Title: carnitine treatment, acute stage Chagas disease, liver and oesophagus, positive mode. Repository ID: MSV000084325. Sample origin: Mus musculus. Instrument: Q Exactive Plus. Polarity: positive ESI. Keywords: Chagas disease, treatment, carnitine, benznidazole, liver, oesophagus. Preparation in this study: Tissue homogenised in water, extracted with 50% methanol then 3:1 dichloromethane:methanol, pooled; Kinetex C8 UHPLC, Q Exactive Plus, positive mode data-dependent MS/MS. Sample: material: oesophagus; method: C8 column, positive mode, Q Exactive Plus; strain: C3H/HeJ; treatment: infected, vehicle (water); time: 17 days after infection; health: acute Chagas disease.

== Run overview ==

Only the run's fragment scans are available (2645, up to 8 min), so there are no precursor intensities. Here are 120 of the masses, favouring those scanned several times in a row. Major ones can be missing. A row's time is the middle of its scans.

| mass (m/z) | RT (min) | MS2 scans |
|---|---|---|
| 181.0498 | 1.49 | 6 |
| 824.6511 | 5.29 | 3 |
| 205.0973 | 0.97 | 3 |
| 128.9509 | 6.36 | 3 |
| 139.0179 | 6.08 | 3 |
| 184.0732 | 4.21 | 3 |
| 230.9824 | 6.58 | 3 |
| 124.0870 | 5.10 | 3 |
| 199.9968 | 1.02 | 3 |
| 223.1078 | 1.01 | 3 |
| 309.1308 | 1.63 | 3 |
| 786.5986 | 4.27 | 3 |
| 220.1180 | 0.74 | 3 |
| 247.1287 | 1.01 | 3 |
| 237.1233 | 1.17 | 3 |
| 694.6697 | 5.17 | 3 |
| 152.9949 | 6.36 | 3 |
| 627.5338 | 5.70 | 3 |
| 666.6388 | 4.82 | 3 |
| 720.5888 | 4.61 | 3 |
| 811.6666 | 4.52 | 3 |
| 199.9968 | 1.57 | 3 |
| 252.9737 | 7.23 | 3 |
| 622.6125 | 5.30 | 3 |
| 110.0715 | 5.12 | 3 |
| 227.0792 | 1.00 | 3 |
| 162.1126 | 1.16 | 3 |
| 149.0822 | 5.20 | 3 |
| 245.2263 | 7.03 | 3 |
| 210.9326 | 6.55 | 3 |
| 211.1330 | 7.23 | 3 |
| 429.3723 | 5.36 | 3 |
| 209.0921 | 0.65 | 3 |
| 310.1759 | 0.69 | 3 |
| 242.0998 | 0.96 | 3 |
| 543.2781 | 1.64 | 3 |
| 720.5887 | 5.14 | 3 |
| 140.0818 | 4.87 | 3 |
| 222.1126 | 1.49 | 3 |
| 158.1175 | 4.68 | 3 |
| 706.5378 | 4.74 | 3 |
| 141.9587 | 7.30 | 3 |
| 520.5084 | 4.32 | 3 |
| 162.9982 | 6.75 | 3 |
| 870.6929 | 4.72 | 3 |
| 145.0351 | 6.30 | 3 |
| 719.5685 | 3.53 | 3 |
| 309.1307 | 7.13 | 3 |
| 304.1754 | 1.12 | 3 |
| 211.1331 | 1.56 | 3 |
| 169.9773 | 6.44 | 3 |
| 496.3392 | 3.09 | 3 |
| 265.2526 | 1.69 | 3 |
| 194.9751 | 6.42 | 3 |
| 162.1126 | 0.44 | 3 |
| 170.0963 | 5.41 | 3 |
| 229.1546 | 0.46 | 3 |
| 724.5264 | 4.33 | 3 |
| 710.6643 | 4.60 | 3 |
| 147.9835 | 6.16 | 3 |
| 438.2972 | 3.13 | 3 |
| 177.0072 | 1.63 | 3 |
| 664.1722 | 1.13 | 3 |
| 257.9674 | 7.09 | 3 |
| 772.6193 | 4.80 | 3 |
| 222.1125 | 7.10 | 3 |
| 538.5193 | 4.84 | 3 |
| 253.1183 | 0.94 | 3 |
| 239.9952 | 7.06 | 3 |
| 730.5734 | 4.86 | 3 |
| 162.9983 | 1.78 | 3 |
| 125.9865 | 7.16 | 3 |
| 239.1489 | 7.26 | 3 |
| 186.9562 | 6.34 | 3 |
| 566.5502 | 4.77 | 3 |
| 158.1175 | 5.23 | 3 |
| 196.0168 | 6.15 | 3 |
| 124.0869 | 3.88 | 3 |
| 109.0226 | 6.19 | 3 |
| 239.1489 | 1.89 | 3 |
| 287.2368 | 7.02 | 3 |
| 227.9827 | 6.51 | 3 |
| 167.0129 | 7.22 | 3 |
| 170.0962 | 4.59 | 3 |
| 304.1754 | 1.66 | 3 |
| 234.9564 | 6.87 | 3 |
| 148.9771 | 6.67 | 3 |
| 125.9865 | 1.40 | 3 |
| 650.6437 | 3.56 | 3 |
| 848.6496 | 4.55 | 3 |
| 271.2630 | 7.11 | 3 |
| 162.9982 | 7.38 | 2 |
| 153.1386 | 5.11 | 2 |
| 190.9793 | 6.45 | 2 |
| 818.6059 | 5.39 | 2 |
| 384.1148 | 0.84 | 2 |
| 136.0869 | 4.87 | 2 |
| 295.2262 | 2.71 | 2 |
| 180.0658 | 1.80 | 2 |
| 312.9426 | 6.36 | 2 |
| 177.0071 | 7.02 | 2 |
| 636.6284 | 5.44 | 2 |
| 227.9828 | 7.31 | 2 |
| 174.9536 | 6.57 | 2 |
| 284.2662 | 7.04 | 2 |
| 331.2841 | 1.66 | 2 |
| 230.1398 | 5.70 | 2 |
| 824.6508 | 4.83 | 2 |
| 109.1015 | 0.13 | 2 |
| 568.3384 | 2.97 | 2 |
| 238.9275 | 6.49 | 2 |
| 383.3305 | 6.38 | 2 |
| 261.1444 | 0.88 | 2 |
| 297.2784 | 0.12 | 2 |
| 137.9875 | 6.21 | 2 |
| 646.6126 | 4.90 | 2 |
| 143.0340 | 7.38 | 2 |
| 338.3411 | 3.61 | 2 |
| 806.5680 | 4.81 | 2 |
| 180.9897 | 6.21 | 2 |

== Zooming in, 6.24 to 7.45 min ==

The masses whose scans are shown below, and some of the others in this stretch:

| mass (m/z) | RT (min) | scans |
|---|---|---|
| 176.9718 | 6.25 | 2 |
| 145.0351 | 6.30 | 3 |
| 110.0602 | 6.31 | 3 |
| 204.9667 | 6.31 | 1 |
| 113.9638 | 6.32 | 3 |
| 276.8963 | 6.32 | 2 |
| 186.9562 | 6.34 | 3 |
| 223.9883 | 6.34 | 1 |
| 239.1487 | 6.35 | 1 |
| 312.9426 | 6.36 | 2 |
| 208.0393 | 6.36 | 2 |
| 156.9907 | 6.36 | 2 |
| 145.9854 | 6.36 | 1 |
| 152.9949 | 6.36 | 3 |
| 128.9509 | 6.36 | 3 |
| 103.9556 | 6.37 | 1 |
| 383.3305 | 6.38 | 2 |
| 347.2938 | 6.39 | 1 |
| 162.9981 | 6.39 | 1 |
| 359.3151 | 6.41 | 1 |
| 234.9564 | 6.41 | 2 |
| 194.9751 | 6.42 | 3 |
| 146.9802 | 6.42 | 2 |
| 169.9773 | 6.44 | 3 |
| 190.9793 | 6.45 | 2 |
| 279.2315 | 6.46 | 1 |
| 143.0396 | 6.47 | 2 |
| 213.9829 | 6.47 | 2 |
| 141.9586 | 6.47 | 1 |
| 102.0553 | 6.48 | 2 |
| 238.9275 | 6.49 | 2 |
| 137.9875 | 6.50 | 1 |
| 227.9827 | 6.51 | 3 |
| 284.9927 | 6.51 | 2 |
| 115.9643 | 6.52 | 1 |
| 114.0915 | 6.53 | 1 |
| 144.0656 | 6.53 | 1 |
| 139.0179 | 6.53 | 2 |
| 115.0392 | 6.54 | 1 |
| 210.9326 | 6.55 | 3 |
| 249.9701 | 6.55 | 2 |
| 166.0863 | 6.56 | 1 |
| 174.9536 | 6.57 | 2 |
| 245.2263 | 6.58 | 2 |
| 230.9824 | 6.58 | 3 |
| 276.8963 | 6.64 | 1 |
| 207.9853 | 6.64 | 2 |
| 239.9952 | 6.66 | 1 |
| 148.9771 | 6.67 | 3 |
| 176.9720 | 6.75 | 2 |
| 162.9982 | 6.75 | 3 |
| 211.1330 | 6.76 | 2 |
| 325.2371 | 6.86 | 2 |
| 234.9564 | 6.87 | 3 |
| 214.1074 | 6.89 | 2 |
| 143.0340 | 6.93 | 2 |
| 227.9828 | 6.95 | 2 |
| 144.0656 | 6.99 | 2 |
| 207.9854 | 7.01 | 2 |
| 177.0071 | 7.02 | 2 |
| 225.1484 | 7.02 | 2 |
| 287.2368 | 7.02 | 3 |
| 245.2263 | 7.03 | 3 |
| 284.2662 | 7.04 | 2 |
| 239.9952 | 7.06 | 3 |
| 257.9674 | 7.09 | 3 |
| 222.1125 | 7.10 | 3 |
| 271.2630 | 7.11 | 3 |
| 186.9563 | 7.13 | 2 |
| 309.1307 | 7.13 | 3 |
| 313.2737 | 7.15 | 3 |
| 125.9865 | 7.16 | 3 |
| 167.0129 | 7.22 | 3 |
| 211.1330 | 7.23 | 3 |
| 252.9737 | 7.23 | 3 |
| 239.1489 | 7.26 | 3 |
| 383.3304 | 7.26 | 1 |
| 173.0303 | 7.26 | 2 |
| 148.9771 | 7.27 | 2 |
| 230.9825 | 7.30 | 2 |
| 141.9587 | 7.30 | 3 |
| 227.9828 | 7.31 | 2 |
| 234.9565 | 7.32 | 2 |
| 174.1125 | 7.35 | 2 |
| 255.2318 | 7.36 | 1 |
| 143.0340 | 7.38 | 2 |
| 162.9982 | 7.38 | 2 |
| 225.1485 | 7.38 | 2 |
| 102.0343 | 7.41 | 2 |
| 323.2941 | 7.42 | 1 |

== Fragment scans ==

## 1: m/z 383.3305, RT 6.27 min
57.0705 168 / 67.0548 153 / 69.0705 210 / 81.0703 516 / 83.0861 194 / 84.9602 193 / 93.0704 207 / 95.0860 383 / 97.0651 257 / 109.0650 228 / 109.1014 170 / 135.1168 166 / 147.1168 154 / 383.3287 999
Small ions: 147.1168 C11H15+, 135.1168 C10H15+, 109.1014 C8H13+, 109.0650 C7H9O+, 97.0651 C6H9O+, 95.0860 C7H11+, 93.0704 C7H9+, 83.0861 C6H11+, 81.0703 C6H9+, 69.0705 C5H9+, 67.0548 C5H7+, 57.0705 C4H9+. Formula: undetermined. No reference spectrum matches.

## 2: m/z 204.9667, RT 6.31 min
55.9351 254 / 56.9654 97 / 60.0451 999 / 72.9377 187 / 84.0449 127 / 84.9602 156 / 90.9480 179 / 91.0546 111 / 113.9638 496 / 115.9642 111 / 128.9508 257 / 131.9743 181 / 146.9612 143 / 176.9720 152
Likely iron adduct ion: FeC4H7NO5+. Estimated probability 0.94.

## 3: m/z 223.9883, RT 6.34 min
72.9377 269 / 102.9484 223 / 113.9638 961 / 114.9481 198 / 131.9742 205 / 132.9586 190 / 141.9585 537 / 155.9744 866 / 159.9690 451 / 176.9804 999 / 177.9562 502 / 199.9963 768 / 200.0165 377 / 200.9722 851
Reads as inorganic or metal-containing ion. Estimated probability 0.80.

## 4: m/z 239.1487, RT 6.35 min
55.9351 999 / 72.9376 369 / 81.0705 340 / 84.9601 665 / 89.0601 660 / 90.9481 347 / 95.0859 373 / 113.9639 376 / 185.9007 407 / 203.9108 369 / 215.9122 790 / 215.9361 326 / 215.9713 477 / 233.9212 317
Ion formula probably C10H23O6+. This scan alone may not settle the call. Some main peaks are unassigned, so the spectrum may be mixed.

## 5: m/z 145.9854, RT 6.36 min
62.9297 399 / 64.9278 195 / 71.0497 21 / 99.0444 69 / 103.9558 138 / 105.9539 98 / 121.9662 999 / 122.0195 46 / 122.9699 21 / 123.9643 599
Reads as inorganic or metal-containing ion. Estimated probability 0.80.

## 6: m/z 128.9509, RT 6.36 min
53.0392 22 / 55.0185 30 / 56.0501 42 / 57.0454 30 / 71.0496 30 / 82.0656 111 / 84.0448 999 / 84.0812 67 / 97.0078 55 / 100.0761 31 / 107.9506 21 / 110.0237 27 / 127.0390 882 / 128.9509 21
Ion formula probably C2H3Cl2O2+. This spectrum alone may not be enough to confirm it. Some main peaks are unassigned, so the spectrum may be mixed.

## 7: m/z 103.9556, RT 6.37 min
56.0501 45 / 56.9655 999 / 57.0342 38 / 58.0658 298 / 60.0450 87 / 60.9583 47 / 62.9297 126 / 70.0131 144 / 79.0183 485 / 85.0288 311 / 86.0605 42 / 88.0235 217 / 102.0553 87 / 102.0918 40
Formula: undetermined. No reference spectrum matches.

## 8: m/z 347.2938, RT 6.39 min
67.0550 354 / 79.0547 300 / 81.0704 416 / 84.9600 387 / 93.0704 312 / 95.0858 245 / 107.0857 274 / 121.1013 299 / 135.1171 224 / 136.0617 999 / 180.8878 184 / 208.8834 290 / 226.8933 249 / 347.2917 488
Ion formula probably C23H39O2+. Estimated probability 0.51.
Peak assignments:
  347.2917: C23H39O2+ (precursor)
  135.1171: C10H15+
  121.1013: C9H13+
  107.0857: C8H11+
  95.0858: C7H11+
  93.0704: C7H9+
  81.0704: C6H9+
  79.0547: C6H7+
  67.0550: C5H7+

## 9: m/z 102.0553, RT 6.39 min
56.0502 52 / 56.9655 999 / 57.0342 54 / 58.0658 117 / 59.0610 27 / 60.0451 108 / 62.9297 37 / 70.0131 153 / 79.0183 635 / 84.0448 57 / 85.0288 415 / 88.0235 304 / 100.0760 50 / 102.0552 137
Ion formula probably C4H8NO2+. Some main peaks are unassigned, so the spectrum may be mixed.

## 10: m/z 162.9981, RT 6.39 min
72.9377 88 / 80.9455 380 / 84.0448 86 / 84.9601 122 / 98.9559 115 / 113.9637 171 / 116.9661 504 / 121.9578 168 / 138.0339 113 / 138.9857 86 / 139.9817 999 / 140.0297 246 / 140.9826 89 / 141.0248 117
Reads as inorganic or metal-containing ion. Estimated probability 0.80.

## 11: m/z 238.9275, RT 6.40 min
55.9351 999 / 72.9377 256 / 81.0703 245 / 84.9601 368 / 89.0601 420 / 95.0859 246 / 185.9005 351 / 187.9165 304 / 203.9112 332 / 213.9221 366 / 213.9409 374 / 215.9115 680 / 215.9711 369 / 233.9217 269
Reads as inorganic or metal-containing ion. Estimated probability 0.80.

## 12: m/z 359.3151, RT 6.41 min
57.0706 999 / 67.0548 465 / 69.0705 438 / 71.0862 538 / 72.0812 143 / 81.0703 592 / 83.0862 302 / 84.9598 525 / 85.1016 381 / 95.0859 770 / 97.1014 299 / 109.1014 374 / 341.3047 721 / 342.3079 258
Probably MG 18:0, C21H42O4, as [M+H]+. Estimated probability 0.82.
Peak assignments:
  341.3047: C21H41O3+
  109.1014: C8H13+
  97.1014: C7H13+
  95.0859: C7H11+
  85.1016: C6H13+
  83.0862: C6H11+
  81.0703: C6H9+
  71.0862: C5H11+
  69.0705: C5H9+
  67.0548: C5H7+
  57.0706: C4H9+

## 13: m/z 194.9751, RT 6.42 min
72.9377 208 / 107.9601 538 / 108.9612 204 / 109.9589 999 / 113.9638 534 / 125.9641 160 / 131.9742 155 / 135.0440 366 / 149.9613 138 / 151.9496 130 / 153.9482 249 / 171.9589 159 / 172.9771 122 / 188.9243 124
Reads as inorganic or metal-containing ion. Estimated probability 0.80.

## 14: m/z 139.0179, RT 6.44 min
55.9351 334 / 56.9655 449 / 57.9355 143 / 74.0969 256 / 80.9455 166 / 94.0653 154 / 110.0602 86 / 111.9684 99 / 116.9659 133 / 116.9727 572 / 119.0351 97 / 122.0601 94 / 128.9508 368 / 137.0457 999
Reads as inorganic or metal-containing ion. This scan alone may not settle the call. Estimated probability 0.78.

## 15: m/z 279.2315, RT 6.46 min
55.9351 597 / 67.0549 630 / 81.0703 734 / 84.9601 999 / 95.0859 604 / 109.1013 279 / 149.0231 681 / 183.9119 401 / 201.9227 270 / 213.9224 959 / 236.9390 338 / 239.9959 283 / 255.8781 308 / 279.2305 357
Ion formula probably C18H31O2+. Some main peaks are unassigned, so the spectrum may be mixed.

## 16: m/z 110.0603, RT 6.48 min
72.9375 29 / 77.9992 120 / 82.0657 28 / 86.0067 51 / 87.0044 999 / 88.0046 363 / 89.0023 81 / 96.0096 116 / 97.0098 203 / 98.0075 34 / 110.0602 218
Composition C6H8NO+; not identified further. This scan alone may not settle the call. Some main peaks are unassigned, so the spectrum may be mixed.

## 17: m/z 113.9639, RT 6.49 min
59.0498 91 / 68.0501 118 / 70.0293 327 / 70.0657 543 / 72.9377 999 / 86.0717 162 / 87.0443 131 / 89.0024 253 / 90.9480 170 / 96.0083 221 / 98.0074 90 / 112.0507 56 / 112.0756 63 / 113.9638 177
Likely iron adduct ion: FeC2H4NO+. This scan alone may not settle the call. Estimated probability 0.95.

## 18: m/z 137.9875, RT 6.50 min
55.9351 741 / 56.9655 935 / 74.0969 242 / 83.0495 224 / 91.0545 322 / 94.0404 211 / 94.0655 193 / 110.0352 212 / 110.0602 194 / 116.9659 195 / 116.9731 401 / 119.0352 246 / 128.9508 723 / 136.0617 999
Reads as inorganic or metal-containing ion. Estimated probability 0.80.

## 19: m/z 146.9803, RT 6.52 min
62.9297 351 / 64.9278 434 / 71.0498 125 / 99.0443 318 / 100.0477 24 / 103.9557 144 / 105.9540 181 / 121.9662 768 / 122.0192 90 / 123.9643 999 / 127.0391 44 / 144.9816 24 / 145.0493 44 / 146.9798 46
Reads as inorganic or metal-containing ion. Estimated probability 0.80.

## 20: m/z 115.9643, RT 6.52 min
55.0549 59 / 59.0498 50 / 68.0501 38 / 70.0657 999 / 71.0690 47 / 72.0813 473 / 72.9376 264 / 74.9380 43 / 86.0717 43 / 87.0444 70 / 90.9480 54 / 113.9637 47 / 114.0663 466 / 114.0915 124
Formula: undetermined. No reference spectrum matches.

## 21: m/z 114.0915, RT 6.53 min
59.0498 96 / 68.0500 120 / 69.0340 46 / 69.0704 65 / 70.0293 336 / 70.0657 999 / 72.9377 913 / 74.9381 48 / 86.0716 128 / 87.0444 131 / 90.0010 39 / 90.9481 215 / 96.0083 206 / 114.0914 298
C6H12NO+; most likely C6H11NO as [M+H]+. No structure assigned.

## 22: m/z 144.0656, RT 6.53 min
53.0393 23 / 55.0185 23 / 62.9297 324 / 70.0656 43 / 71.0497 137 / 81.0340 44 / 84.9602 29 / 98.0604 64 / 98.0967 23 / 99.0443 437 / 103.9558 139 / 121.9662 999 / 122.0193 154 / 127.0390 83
Composition C6H10NO3+; not identified further. This scan alone may not settle the call. Some main peaks are unassigned, so the spectrum may be mixed.

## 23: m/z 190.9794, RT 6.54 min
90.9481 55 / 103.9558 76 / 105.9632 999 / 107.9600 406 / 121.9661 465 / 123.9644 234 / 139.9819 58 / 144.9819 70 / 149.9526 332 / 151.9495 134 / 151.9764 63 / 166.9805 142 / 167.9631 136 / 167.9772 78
Reads as inorganic or metal-containing ion. Estimated probability 0.80.

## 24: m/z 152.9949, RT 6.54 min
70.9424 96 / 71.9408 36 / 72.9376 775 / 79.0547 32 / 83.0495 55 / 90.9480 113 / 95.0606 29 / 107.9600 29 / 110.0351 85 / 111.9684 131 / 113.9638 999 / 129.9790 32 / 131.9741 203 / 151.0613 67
Reads as inorganic or metal-containing ion. Estimated probability 0.80.

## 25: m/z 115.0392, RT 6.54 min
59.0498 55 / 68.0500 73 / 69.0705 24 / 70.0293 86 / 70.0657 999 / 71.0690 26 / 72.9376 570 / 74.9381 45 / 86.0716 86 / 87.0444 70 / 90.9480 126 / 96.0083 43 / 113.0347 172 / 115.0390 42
Small ions: 87.0444 C4H7O2+, 70.0293 C3H4NO+, 59.0498 C3H7O+. Formula: undetermined. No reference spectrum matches.

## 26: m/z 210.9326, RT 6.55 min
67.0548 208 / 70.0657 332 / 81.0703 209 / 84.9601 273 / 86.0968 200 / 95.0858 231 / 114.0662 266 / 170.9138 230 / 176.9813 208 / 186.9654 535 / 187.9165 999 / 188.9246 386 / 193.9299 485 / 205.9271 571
Likely iron adduct ion: FeC7H2NO2Na+. This scan alone may not settle the call. Estimated probability 0.90.

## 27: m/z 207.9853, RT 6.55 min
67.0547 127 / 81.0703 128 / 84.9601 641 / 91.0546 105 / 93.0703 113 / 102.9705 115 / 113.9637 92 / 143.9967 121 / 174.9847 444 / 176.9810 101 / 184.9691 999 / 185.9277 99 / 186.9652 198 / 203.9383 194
Reads as inorganic or metal-containing ion. This scan alone may not settle the call. Estimated probability 0.78.

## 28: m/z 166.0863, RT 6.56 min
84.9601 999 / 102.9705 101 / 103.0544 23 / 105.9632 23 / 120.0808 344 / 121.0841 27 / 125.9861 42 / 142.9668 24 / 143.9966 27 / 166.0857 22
Composition C9H12NO2+; not identified further. Some main peaks are unassigned, so the spectrum may be mixed.

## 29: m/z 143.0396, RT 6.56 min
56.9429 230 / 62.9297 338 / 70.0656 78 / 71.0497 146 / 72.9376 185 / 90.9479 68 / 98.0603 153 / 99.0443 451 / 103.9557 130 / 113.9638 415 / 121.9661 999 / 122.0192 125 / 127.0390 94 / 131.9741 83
Reads as inorganic or metal-containing ion. This scan alone may not settle the call. Estimated probability 0.78.

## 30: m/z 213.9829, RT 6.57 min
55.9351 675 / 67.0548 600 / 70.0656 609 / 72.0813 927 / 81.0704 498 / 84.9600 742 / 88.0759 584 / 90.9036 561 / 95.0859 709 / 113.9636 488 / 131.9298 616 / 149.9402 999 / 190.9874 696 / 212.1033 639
Reads as inorganic or metal-containing ion. This scan alone may not settle the call. Estimated probability 0.78.

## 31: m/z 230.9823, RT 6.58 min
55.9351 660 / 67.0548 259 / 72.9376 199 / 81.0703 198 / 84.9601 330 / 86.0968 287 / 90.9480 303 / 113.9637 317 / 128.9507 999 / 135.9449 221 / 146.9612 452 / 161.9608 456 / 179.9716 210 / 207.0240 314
Likely iron adduct ion: FeC6H9NO5+. Estimated probability 0.90.

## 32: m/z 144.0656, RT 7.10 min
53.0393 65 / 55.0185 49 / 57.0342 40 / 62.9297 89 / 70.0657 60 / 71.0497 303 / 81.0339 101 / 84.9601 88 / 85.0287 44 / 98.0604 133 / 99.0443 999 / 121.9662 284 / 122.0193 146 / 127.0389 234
Composition C6H10NO3+; not identified further. Estimated probability 1.00.
Peak assignments:
  127.0389: C6H7O3+
  99.0443: C5H7O2+
  85.0287: C4H5O2+
  81.0339: C5H5O+
  71.0497: C4H7O+
  55.0185: C3H3O+
  53.0393: C4H5+
Candidates for C6H6O3 [M+NH4]+, with the chance of each:
  3-hydroxy-5-methylfuran-2-carbaldehyde, Cc1cc(O)c(C=O)o1 (8%)
  2-methyl-5-methylenefuran-3,4-dione, C=C1OC(C)C(=O)C1=O (7%)
  none of these (85%)

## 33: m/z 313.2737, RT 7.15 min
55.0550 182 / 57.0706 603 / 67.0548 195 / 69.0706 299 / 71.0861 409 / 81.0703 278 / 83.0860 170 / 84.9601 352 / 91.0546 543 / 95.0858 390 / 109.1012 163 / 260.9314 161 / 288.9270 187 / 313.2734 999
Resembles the [M+H-H2O]+ spectrum of MG 22:0 (m/z 397.3676); the precursor differs by -C6H12. Ion formula C19H37O3+. The link is tentative.
Peak assignments:
  313.2734: C19H37O3+ (precursor)
  109.1012: C8H13+
  95.0858: C7H11+
  91.0546: C7H7+
  83.0860: C6H11+
  81.0703: C6H9+
  71.0861: C5H11+
  69.0706: C5H9+
  67.0548: C5H7+
  57.0706: C4H9+
  55.0550: C4H7+

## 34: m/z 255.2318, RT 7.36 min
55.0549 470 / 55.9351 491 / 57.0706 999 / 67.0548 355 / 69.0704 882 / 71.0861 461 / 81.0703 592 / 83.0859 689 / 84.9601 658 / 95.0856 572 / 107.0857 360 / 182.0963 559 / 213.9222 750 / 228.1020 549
Composition C16H31O2+; not identified further. Estimated probability 1.00. Likely class: Fatty Acyls.
Peak assignments:
  107.0857: C8H11+
  95.0856: C7H11+
  83.0859: C6H11+
  81.0703: C6H9+
  71.0861: C5H11+
  69.0704: C5H9+
  67.0548: C5H7+
  57.0706: C4H9+
  55.0549: C4H7+

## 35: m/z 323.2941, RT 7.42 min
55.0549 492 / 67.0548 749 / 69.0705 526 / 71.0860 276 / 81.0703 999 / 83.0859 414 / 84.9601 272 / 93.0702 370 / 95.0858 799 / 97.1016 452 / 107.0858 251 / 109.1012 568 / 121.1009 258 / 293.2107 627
Composition C21H39O2+; not identified further. Estimated probability 1.00.
Peak assignments:
  121.1009: C9H13+
  109.1012: C8H13+
  107.0858: C8H11+
  97.1016: C7H13+
  95.0858: C7H11+
  93.0702: C7H9+
  83.0859: C6H11+
  81.0703: C6H9+
  71.0860: C5H11+
  69.0705: C5H9+
  67.0548: C5H7+
  55.0549: C4H7+

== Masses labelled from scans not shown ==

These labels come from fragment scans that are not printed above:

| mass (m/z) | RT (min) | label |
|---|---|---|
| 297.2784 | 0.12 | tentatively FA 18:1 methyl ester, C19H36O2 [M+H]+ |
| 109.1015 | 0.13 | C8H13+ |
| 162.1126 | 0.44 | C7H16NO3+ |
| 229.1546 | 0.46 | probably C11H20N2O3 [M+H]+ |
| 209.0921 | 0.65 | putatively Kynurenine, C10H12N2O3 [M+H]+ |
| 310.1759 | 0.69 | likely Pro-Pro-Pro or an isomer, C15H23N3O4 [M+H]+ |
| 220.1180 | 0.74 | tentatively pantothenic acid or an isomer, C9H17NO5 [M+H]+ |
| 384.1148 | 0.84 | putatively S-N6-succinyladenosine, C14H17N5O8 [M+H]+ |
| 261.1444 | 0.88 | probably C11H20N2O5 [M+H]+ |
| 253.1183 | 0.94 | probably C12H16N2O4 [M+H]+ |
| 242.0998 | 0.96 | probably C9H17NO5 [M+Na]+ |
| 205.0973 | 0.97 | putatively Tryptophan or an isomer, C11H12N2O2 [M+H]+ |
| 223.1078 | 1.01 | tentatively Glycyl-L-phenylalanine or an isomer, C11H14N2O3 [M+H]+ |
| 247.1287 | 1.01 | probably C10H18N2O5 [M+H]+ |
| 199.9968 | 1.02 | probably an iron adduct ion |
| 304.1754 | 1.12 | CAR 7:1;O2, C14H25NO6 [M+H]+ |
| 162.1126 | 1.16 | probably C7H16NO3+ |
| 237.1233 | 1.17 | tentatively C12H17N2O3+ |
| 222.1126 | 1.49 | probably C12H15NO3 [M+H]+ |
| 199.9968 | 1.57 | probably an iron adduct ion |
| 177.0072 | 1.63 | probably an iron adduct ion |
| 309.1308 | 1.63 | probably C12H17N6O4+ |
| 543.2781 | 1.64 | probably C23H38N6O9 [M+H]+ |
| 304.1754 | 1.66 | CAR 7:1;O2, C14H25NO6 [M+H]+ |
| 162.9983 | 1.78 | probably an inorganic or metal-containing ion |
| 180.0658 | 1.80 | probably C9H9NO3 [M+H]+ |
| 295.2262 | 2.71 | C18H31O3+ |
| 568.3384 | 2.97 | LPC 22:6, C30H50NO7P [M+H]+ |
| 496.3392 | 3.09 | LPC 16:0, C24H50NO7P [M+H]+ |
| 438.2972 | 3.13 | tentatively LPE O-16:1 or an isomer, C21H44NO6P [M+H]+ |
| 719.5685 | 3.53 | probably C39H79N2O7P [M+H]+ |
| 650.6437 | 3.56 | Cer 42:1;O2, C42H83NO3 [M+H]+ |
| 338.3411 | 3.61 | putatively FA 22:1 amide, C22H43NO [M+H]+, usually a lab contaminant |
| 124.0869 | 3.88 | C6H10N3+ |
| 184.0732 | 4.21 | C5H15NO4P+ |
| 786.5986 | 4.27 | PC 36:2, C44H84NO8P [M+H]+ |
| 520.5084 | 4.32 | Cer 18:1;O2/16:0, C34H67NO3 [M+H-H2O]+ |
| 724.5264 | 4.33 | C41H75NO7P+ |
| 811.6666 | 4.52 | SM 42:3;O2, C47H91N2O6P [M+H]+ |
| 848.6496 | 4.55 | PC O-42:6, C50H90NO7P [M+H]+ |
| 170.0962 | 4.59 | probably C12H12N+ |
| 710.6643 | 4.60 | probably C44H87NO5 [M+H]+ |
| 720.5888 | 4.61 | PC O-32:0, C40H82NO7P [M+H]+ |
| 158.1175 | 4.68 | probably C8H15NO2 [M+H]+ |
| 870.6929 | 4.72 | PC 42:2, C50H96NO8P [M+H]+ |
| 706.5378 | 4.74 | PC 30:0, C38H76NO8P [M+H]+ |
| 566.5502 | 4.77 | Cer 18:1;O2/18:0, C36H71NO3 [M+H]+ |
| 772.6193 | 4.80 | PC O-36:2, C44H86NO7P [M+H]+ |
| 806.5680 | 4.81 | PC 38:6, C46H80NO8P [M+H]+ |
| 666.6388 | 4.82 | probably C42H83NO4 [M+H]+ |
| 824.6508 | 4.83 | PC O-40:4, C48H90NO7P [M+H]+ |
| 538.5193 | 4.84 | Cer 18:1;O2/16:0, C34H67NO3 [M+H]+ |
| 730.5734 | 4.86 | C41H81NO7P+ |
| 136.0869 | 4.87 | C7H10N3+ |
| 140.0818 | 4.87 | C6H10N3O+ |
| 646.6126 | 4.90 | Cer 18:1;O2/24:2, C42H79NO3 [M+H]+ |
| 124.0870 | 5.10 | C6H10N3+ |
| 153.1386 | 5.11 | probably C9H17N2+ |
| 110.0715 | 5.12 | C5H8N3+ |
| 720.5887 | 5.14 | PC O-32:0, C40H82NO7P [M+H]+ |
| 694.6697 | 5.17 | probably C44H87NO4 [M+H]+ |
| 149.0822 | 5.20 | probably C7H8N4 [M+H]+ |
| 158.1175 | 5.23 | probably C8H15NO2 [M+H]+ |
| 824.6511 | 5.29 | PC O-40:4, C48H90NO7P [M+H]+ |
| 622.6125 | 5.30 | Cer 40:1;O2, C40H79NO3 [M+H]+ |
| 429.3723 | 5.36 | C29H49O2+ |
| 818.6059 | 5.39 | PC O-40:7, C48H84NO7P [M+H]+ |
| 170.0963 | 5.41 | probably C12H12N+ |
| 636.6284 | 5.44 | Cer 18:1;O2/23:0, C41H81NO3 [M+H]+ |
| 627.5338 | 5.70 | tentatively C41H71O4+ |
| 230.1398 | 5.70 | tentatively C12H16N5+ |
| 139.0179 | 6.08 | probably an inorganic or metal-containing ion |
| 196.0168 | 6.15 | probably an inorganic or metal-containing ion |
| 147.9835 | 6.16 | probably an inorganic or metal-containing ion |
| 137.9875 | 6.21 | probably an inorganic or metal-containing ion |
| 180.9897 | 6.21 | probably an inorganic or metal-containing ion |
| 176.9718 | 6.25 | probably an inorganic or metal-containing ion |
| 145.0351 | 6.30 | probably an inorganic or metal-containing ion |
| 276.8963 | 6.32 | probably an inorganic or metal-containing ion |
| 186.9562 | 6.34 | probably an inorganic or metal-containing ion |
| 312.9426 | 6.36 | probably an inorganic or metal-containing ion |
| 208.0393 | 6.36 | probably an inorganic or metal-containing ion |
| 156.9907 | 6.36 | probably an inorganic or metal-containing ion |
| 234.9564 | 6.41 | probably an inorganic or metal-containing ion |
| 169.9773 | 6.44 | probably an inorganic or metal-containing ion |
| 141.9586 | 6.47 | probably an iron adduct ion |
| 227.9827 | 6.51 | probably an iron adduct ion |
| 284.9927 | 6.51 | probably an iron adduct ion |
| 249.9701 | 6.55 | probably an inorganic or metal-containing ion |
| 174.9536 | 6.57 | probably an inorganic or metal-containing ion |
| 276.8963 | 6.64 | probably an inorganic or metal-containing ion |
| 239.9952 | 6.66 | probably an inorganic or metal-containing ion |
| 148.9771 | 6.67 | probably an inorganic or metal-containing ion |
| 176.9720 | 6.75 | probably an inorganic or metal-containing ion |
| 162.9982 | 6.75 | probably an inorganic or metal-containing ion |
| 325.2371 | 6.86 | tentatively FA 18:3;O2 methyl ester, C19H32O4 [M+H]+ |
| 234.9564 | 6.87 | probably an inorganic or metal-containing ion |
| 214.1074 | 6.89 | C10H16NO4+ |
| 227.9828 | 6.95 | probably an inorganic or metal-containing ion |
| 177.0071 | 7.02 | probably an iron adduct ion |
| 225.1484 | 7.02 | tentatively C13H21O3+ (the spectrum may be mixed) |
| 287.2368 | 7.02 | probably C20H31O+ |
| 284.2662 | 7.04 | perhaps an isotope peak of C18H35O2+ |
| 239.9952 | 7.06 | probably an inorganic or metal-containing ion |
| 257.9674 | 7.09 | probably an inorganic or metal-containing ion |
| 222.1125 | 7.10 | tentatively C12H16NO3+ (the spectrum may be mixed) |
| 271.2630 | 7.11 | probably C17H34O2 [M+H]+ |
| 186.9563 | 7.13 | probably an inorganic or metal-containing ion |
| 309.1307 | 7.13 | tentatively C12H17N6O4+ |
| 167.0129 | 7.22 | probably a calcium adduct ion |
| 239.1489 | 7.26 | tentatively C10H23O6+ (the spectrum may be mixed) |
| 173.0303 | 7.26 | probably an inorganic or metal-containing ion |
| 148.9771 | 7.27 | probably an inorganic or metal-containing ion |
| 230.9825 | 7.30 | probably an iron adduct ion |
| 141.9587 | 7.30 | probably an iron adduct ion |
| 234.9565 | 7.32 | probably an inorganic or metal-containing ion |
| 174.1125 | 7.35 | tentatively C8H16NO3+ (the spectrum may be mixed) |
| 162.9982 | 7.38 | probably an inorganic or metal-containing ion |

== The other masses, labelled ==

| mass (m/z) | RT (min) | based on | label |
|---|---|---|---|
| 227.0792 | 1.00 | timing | probably [M+Na]+ of the molecule that gives 205.0973 (putatively Tryptophan or an isomer) |
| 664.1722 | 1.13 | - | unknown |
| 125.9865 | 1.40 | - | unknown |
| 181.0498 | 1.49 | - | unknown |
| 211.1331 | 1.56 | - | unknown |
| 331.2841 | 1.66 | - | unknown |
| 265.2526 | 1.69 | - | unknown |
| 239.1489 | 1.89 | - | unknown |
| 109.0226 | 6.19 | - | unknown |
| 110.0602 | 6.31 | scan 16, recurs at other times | probably C6H8NO+ (the spectrum may be mixed) (perhaps background, or a peak's tail) |
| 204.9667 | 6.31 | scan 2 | probably an iron adduct ion |
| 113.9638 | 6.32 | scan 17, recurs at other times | probably an iron adduct ion (perhaps background, or a peak's tail) |
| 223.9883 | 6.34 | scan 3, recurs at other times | probably an inorganic or metal-containing ion (perhaps background, or a peak's tail) |
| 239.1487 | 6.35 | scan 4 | tentatively C10H23O6+ (the spectrum may be mixed) |
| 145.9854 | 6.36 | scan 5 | probably an inorganic or metal-containing ion |
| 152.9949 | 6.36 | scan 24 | probably an inorganic or metal-containing ion |
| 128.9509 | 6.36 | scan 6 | tentatively C2H3Cl2O2+ (the spectrum may be mixed) |
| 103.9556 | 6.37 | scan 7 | unknown |
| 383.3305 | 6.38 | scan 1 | unknown |
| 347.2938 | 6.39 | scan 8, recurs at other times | tentatively C23H39O2+ (perhaps background, or a peak's tail) |
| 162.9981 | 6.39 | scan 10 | probably an inorganic or metal-containing ion |
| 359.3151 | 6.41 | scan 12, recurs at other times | likely MG 18:0, C21H42O4 [M+H]+ (perhaps background, or a peak's tail) |
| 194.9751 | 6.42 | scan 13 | probably an inorganic or metal-containing ion |
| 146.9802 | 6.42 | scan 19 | probably an inorganic or metal-containing ion |
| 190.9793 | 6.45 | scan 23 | probably an inorganic or metal-containing ion |
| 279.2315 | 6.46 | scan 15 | tentatively C18H31O2+ (the spectrum may be mixed) |
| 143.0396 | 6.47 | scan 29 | probably an inorganic or metal-containing ion |
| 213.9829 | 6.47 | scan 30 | probably an inorganic or metal-containing ion |
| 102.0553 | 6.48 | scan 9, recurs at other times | tentatively C4H8NO2+ (the spectrum may be mixed) (perhaps background, or a peak's tail) |
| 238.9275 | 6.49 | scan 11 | probably an inorganic or metal-containing ion |
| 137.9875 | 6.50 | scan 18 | probably an inorganic or metal-containing ion |
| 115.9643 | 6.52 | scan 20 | unknown |
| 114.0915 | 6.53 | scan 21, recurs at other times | probably C6H11NO [M+H]+ (perhaps background, or a peak's tail) |
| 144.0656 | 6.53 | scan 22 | probably C6H10NO3+ (the spectrum may be mixed) |
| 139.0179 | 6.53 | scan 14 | probably an inorganic or metal-containing ion |
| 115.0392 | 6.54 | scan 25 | unknown |
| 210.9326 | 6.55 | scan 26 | probably an iron adduct ion |
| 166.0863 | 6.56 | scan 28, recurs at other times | probably C9H12NO2+ (the spectrum may be mixed) (perhaps background, or a peak's tail) |
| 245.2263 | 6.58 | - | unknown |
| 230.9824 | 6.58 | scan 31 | probably an iron adduct ion |
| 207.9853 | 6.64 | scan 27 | probably an inorganic or metal-containing ion |
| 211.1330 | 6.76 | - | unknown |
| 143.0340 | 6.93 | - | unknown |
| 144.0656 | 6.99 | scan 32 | C6H10NO3+ |
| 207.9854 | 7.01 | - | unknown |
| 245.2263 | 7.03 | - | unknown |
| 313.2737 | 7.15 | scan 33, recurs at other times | C19H37O3+ (perhaps background, or a peak's tail) |
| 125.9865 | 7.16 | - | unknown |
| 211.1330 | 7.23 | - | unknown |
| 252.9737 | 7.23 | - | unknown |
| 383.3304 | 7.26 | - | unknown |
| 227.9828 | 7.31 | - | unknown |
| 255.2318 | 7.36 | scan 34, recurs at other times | C16H31O2+ (perhaps background, or a peak's tail) |
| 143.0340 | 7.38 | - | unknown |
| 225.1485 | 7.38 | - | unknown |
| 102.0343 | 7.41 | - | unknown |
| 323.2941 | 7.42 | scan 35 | C21H39O2+ |

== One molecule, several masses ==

- At 0.97 min, 2 masses probably come from one molecule, putatively Tryptophan or an isomer (C11H12N2O2): 205.0973 [M+H]+ and 227.0792 [M+Na]+.